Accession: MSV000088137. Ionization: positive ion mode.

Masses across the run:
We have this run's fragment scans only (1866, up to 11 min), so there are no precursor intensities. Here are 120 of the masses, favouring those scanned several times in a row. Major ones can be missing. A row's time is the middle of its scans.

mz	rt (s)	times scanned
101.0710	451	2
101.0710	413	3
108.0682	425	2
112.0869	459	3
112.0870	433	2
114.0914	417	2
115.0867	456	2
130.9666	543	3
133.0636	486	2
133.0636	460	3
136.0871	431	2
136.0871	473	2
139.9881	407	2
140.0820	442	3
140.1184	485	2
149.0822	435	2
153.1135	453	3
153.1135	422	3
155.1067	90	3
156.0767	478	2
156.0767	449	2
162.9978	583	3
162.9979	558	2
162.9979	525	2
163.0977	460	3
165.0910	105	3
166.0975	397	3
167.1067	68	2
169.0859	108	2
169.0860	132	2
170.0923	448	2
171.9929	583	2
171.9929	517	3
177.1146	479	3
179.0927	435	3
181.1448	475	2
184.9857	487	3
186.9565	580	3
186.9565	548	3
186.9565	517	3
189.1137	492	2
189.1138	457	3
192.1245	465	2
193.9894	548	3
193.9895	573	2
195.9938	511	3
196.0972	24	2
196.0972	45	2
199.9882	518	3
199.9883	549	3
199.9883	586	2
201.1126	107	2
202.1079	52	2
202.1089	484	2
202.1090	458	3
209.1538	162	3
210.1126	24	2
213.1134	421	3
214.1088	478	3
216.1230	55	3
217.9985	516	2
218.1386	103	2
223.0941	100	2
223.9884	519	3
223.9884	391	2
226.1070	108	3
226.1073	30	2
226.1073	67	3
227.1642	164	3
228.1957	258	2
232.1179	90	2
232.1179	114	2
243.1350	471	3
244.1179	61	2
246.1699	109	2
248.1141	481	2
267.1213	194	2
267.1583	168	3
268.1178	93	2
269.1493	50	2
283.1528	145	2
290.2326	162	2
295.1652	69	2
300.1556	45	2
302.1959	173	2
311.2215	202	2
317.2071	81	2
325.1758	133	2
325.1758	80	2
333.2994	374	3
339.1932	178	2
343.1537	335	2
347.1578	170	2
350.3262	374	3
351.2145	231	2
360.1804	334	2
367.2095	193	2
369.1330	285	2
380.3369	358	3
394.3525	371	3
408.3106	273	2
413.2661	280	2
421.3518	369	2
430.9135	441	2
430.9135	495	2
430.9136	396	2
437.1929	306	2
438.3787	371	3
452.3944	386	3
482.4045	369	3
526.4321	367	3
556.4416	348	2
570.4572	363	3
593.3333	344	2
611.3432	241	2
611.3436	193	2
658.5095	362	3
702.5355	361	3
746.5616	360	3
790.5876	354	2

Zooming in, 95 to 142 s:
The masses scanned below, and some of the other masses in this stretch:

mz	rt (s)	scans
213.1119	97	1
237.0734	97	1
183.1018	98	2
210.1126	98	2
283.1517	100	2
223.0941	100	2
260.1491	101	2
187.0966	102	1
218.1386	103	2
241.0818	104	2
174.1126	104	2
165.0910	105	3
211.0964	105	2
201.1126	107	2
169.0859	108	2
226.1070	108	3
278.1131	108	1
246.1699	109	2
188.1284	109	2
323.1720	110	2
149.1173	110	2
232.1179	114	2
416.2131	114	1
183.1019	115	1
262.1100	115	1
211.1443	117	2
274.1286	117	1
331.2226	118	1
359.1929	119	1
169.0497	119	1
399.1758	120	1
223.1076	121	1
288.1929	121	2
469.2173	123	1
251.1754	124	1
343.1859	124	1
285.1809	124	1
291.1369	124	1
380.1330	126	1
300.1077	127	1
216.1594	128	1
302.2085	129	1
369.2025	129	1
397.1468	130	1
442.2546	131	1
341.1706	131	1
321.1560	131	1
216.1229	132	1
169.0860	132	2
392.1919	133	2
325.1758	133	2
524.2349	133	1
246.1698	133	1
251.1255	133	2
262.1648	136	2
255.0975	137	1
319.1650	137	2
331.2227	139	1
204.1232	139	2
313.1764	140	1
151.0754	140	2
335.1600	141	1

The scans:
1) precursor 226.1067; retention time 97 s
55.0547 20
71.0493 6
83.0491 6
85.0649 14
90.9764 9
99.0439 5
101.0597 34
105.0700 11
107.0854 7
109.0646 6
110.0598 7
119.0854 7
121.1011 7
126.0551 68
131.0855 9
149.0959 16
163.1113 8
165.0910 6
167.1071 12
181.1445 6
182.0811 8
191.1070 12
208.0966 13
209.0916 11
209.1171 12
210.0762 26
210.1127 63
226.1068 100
Assigned product ions: 210.0762 C10H12NO4+, 126.0551 C6H8NO2+, 101.0597 C5H9O2+, 55.0547 C4H7+. Likely formula C11H15NO4 ([M+H]+, ion C11H16NO4+). Confidence 0.73.

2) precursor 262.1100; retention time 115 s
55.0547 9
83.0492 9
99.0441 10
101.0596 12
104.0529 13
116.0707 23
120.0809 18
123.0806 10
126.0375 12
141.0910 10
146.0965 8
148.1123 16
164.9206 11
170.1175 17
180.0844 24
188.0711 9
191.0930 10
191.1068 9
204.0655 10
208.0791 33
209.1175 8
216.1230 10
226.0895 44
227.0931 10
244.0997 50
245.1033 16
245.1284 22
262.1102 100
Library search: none. Candidate ion formulas, none certain: C11H20NO4S+ 0.70. The first would be C11H19NO4S as [M+H]+. Neutral losses: H2O to 244.0997, 2 H2O to 226.0895, 3 H2O to 208.0791. Small ions: 170.1175 C9H16NO2+, 148.1123 C10H14N+, 120.0809 C8H10N+, 116.0707 C5H10NO2+, 101.0596 C5H9O2+. Often a marker: 120.0809 (phenylalanine immonium); isomers are possible.

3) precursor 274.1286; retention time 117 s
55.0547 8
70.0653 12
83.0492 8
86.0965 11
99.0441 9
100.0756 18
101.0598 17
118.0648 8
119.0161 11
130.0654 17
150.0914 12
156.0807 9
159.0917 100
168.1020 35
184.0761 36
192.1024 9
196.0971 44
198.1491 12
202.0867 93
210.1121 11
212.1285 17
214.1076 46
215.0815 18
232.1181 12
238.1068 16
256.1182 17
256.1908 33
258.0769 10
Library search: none. No confident formula. Neutral losses: H2O to 256.1182, 2 H2O to 238.1068, C2H2O to 232.1181, C2H4O2 to 214.1076. Small ions: 159.0917 C10H11N2+, 150.0914 C9H12NO+, 101.0598 C5H9O2+, 100.0756 C5H10NO+, 70.0653 C4H8N+. Often a marker: 159.0917 (tryptophan immonium); isomers are possible.

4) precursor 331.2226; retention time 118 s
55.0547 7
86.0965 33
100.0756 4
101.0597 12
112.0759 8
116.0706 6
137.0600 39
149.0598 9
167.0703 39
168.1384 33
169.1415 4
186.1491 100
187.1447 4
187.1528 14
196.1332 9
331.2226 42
Peaks explained: 186.1491 C10H20NO2+, 167.0703 C9H11O3+. Likely formula C16H30N2O5 ([M+H]+, ion C16H31N2O5+). Confidence 0.87. Class: Carboxylic acids and derivatives.

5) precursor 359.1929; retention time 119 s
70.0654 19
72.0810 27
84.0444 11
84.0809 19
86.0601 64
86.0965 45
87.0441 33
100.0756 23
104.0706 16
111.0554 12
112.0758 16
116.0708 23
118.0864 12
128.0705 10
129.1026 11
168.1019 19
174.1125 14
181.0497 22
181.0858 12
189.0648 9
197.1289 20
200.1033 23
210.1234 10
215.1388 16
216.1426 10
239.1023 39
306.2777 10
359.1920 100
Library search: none. Candidate ion formulas, none certain: C15H27N4O6+ 0.25. Small ions: 116.0708 C5H10NO2+, 87.0441 C4H7O2+, 86.0965 C5H12N+, 86.0601 C4H8NO+, 72.0810 C4H10N+. Often a marker: 86.0965 (leucine or isoleucine immonium); isomers are possible.

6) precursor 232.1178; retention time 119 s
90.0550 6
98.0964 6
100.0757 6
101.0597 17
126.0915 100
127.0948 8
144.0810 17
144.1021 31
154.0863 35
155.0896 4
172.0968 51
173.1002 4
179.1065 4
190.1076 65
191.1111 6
Fragment formulas: 190.1076 C8H16NO4+, 172.0968 C8H14NO3+, 126.0915 C7H12NO+. Likely formula C10H17NO5 ([M+H]+, ion C10H18NO5+). Confidence 0.95. Class: Carboxylic acids and derivatives.

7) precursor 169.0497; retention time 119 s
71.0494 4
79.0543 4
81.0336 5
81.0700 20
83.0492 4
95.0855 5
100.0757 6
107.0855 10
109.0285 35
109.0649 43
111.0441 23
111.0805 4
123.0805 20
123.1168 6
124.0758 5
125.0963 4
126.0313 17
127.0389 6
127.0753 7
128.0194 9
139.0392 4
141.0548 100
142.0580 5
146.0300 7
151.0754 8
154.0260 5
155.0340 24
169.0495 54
Peaks explained: 155.0340 C7H7O4+, 141.0548 C7H9O3+, 109.0285 C6H5O2+. Likely formula C8H8O4 ([M+H]+, ion C8H9O4+). Confidence 0.94.
Ranked candidates for C8H8O4 [M+H]+:
2,6-Dimethoxyquinone, COC1=CC(=O)C=C(OC)C1=O: 18%
2,5-Dimethoxy-1,4-benzoquinone, COC1=CC(=O)C(OC)=CC1=O: 14%
4,5-dimethoxycyclohexa-3,5-diene-1,2-dione, COC1=CC(=O)C(=O)C=C1OC: 5%
3,5-dimethoxycyclohexa-3,5-diene-1,2-dione, COC1=CC(=O)C(=O)C(OC)=C1: 4%
not listed: 59%

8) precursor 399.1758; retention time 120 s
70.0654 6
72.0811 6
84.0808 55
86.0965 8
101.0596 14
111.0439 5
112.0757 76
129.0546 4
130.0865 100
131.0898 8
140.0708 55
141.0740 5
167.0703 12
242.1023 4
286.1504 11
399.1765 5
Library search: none. Candidate ion formulas, none certain: C18H27N2O8+ 0.51. Under C18H27N2O8+: peaks explained: 130.0865 C6H12NO2+, 112.0757 C6H10NO+, 84.0808 C5H10N+.

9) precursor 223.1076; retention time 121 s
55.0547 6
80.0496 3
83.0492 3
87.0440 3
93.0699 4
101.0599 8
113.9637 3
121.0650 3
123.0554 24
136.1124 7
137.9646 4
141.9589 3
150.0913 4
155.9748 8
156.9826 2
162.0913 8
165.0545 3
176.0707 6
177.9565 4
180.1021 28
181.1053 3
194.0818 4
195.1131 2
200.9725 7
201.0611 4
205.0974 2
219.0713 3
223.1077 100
Fragment formulas: 180.1021 C10H14NO2+, 123.0554 C6H7N2O+. The ion is C11H15N2O3+. Confidence 0.95.

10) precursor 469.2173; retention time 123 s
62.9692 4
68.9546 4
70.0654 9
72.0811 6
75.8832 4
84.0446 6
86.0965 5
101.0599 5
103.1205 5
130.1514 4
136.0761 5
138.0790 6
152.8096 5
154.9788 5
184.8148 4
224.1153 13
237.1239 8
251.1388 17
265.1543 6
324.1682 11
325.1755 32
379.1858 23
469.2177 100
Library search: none. Candidate ion formulas, none certain: C22H33N2O9+ 0.16. Small ions: 136.0761 C8H10NO+, 86.0965 C5H12N+, 84.0446 C4H6NO+, 72.0811 C4H10N+, 70.0654 C4H8N+. Often a marker: 136.0761 (tyrosine immonium), 86.0965 (leucine or isoleucine immonium), 84.0446 (glutamate or glutamine fragment); isomers are possible.

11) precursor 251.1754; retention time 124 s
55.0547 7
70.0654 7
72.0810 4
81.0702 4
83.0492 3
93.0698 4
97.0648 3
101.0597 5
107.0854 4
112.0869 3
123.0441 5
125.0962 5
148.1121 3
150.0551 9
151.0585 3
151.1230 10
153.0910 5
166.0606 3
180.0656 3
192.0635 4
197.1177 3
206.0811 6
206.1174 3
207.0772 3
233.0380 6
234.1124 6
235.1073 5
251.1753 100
Peaks explained: 151.1230 C9H15N2+, 150.0551 C8H8NO2+. Tentative composition C14H23N2O2+. Confidence 0.68.

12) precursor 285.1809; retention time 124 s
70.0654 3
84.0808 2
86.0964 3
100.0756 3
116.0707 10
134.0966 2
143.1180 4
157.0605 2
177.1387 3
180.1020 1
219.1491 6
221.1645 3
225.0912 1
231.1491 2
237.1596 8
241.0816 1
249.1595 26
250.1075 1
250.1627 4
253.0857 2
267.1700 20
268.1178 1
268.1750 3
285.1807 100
Fragments: 267.1700 C14H23N2O3+, 249.1595 C14H21N2O2+, 237.1596 C13H21N2O2+, 116.0707 C5H10NO2+. Tentative composition C14H25N2O4+. Confidence 0.82.

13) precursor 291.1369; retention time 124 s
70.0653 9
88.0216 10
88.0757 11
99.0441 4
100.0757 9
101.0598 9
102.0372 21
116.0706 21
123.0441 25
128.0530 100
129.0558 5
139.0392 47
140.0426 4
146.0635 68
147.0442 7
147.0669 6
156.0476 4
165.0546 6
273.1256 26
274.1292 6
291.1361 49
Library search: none. Candidate ion formulas, none certain: C12H23N2O4S+ 0.86. The first would be C12H22N2O4S as [M+H]+. Under C12H23N2O4S+: assigned ions: 146.0635 C6H12NOS+, 128.0530 C6H10NS+. Neutral losses: H2O to 273.1256.

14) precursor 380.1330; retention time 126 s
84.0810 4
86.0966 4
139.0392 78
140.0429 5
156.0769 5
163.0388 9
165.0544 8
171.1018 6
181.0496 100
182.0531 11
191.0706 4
Assigned product ions: 181.0496 C9H9O4+, 163.0388 C9H7O3+, 139.0392 C7H7O3+. Likely formula C18H18O8 ([M+NH4]+, ion C18H22NO8+). Confidence 0.96.

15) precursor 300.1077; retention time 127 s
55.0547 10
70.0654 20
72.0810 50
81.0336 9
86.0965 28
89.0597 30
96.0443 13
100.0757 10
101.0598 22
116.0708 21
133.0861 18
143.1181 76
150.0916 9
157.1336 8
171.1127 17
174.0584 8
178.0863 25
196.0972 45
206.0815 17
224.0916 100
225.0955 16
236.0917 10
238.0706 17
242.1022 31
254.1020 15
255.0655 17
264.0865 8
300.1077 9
Assigned ions: 224.0916 C11H14NO4+, 196.0972 C10H14NO3+, 72.0810 C4H10N+. Likely formula C13H17NO7 ([M+H]+, ion C13H18NO7+). Confidence 0.92.

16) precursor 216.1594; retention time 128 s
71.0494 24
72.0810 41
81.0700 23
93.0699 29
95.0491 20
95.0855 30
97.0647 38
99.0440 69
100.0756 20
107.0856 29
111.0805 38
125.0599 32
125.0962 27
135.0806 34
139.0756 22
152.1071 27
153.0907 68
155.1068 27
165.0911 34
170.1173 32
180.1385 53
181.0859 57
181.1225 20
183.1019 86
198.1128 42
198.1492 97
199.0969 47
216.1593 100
Fragments: 198.1492 C11H20NO2+, 99.0440 C5H7O2+. Likely formula C11H21NO3 ([M+H]+, ion C11H22NO3+). Confidence 0.73.

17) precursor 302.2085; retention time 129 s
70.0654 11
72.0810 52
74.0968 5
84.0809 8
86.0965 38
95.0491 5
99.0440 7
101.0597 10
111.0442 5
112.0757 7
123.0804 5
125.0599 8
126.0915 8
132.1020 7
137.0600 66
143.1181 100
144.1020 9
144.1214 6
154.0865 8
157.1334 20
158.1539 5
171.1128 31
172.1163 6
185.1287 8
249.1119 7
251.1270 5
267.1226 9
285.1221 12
Fragment formulas: 171.1128 C8H15N2O2+, 157.1334 C8H17N2O+, 143.1181 C7H15N2O+, 137.0600 C8H9O2+, 86.0965 C5H12N+, 72.0810 C4H10N+. Likely formula C14H27N3O4 ([M+H]+, ion C14H28N3O4+). Confidence 0.89.
Ranked candidates for C14H27N3O4 [M+H]+:
Ala-Val-Leu, CC(C)CC(NC(=O)C(NC(=O)C(C)N)C(C)C)C(=O)O: 18%
Ala-Val-Ile, CCC(C)C(NC(=O)C(NC(=O)C(C)N)C(C)C)C(=O)O: 9%
not listed: 73%

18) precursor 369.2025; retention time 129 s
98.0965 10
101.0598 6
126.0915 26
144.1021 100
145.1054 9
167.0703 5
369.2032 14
Tentative composition C18H29N2O6+. This scan alone may not settle the call. Confidence 0.66.

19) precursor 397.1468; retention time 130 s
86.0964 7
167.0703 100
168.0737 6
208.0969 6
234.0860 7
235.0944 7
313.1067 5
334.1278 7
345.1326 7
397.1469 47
Assigned ions: 235.0944 C11H16NaO4+, 167.0703 C9H11O3+. [M+Na]+ of C17H26O9; a weak lead is Dihydrosyringin, COc1cc(CCCO)cc(OC)c1OC1OC(CO)C(O)C(O)C1O or something close to it. Confidence 0.52.
Ranked candidates for C17H26O9 [M+Na]+:
Dihydrosyringin, COc1cc(CCCO)cc(OC)c1OC1OC(CO)C(O)C(O)C1O: 43%
not listed: 57%

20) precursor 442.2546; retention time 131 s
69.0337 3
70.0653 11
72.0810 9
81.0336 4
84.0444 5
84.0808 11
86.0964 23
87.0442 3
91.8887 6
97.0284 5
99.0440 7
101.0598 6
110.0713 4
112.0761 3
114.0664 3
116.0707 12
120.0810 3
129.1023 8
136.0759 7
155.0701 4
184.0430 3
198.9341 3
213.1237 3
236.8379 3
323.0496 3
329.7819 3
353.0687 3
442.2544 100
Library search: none. Candidate ion formulas, none certain: C21H36N3O7+ 0.56. The first would be C21H35N3O7 as [M+H]+. Under C21H36N3O7+: assigned ions: 116.0707 C5H10NO2+, 86.0964 C5H12N+, 84.0808 C5H10N+.

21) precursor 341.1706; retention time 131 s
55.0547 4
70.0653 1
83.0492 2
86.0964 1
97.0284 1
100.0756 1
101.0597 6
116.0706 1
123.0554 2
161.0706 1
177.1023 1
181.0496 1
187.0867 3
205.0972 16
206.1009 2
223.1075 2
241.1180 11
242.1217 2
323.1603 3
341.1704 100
Assigned ions: 241.1180 C11H17N2O4+, 205.0972 C11H13N2O2+, 101.0597 C5H9O2+, 55.0547 C4H7+. Likely formula C16H24N2O6 ([M+H]+, ion C16H25N2O6+). Confidence 0.77.

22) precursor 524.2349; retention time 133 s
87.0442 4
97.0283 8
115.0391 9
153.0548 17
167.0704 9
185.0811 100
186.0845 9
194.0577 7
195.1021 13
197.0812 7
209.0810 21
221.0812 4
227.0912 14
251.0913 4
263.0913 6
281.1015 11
Fragments: 281.1015 C14H17O6+, 227.0912 C11H15O5+, 209.0810 C11H13O4+, 195.1021 C11H15O3+, 185.0811 C9H13O4+, 153.0548 C8H9O3+. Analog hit: Kelampayoside A | COc1cc(OC2OC(COC3OCC(O)(CO)C3O)C(O)C(O)C2O)cc(OC)c1OC | [M+NH4]+ | delta +28.0313 | +C2H4. (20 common, 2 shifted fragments) Formula C22H34O13, [M+NH4]+. The formula is firmer than the structure.

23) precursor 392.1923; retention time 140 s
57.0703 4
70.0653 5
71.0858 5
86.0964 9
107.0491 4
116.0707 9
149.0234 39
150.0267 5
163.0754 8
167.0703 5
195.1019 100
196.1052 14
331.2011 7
Appears at about the same time as scan 19, and the two masses fit one molecule, C17H26O9, as [M+Na]+ there and [M+NH4]+ here. The ion is then C17H30NO9+.
Ranked candidates for C17H26O9 [M+NH4]+:
CCC(O)c1cc(OC)c(OC2OC(CO)C(O)C(O)C2O)c(OC)c1: 26%
not listed: 74%

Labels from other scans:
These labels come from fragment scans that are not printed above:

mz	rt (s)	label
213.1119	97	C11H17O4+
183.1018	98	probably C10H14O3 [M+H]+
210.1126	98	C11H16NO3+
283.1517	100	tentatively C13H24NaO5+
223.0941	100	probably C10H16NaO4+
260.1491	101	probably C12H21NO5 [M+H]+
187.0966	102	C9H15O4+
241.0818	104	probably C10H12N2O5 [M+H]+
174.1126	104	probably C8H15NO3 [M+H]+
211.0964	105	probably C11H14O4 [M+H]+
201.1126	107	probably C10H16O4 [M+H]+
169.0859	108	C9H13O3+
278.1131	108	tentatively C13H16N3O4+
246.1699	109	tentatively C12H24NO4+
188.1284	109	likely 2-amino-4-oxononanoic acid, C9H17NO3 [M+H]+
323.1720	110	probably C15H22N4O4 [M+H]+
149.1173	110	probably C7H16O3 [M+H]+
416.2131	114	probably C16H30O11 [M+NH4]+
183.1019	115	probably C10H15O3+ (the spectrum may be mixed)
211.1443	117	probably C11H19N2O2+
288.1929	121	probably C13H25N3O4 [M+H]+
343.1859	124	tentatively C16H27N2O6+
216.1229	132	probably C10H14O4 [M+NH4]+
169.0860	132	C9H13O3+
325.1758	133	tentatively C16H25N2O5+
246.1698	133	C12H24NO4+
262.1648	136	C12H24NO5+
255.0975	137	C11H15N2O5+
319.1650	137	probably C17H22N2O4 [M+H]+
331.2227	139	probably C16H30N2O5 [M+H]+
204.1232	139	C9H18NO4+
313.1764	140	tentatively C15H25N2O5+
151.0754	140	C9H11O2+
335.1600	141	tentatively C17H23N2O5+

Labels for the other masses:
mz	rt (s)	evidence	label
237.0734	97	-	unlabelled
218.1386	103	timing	probably [M+NH4]+ of the molecule that gives 201.1126 (C10H16O4)
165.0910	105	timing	probably [M+H-2H2O]+ of the molecule that gives 201.1126 (C10H16O4)
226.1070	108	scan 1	probably C11H15NO4 [M+H]+
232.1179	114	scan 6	probably C10H17NO5 [M+H]+
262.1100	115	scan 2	unlabelled
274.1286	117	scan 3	unlabelled
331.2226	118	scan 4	probably C16H30N2O5 [M+H]+
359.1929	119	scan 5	unlabelled
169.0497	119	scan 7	probably C8H8O4 [M+H]+
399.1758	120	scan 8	unlabelled
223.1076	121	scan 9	C11H15N2O3+
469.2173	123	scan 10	unlabelled
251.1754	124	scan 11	tentatively C14H23N2O2+
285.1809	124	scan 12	tentatively C14H25N2O4+
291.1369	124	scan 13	unlabelled
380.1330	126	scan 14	probably C18H18O8 [M+NH4]+
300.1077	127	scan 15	probably C13H17NO7 [M+H]+
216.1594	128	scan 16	probably C11H21NO3 [M+H]+
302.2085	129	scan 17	probably C14H27N3O4 [M+H]+
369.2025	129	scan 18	tentatively C18H29N2O6+
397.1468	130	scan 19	tentatively Dihydrosyringin or an isomer, C17H26O9 [M+Na]+
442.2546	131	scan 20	unlabelled
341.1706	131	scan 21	probably C16H24N2O6 [M+H]+
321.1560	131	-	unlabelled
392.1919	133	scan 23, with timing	probably [M+NH4]+ of the molecule that gives 397.1468 (tentatively Dihydrosyringin or an isomer)
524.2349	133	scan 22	probably C22H34O13 [M+NH4]+
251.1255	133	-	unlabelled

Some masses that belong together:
- At 107 s, 3 masses probably come from one molecule, C10H16O4: 201.1126 [M+H]+, 218.1386 [M+NH4]+ and 165.0910 [M+H-2H2O]+.
- At 130 s, 2 masses probably come from one molecule, tentatively Dihydrosyringin or an isomer (C17H26O9): 397.1468 [M+Na]+ and 392.1919 [M+NH4]+.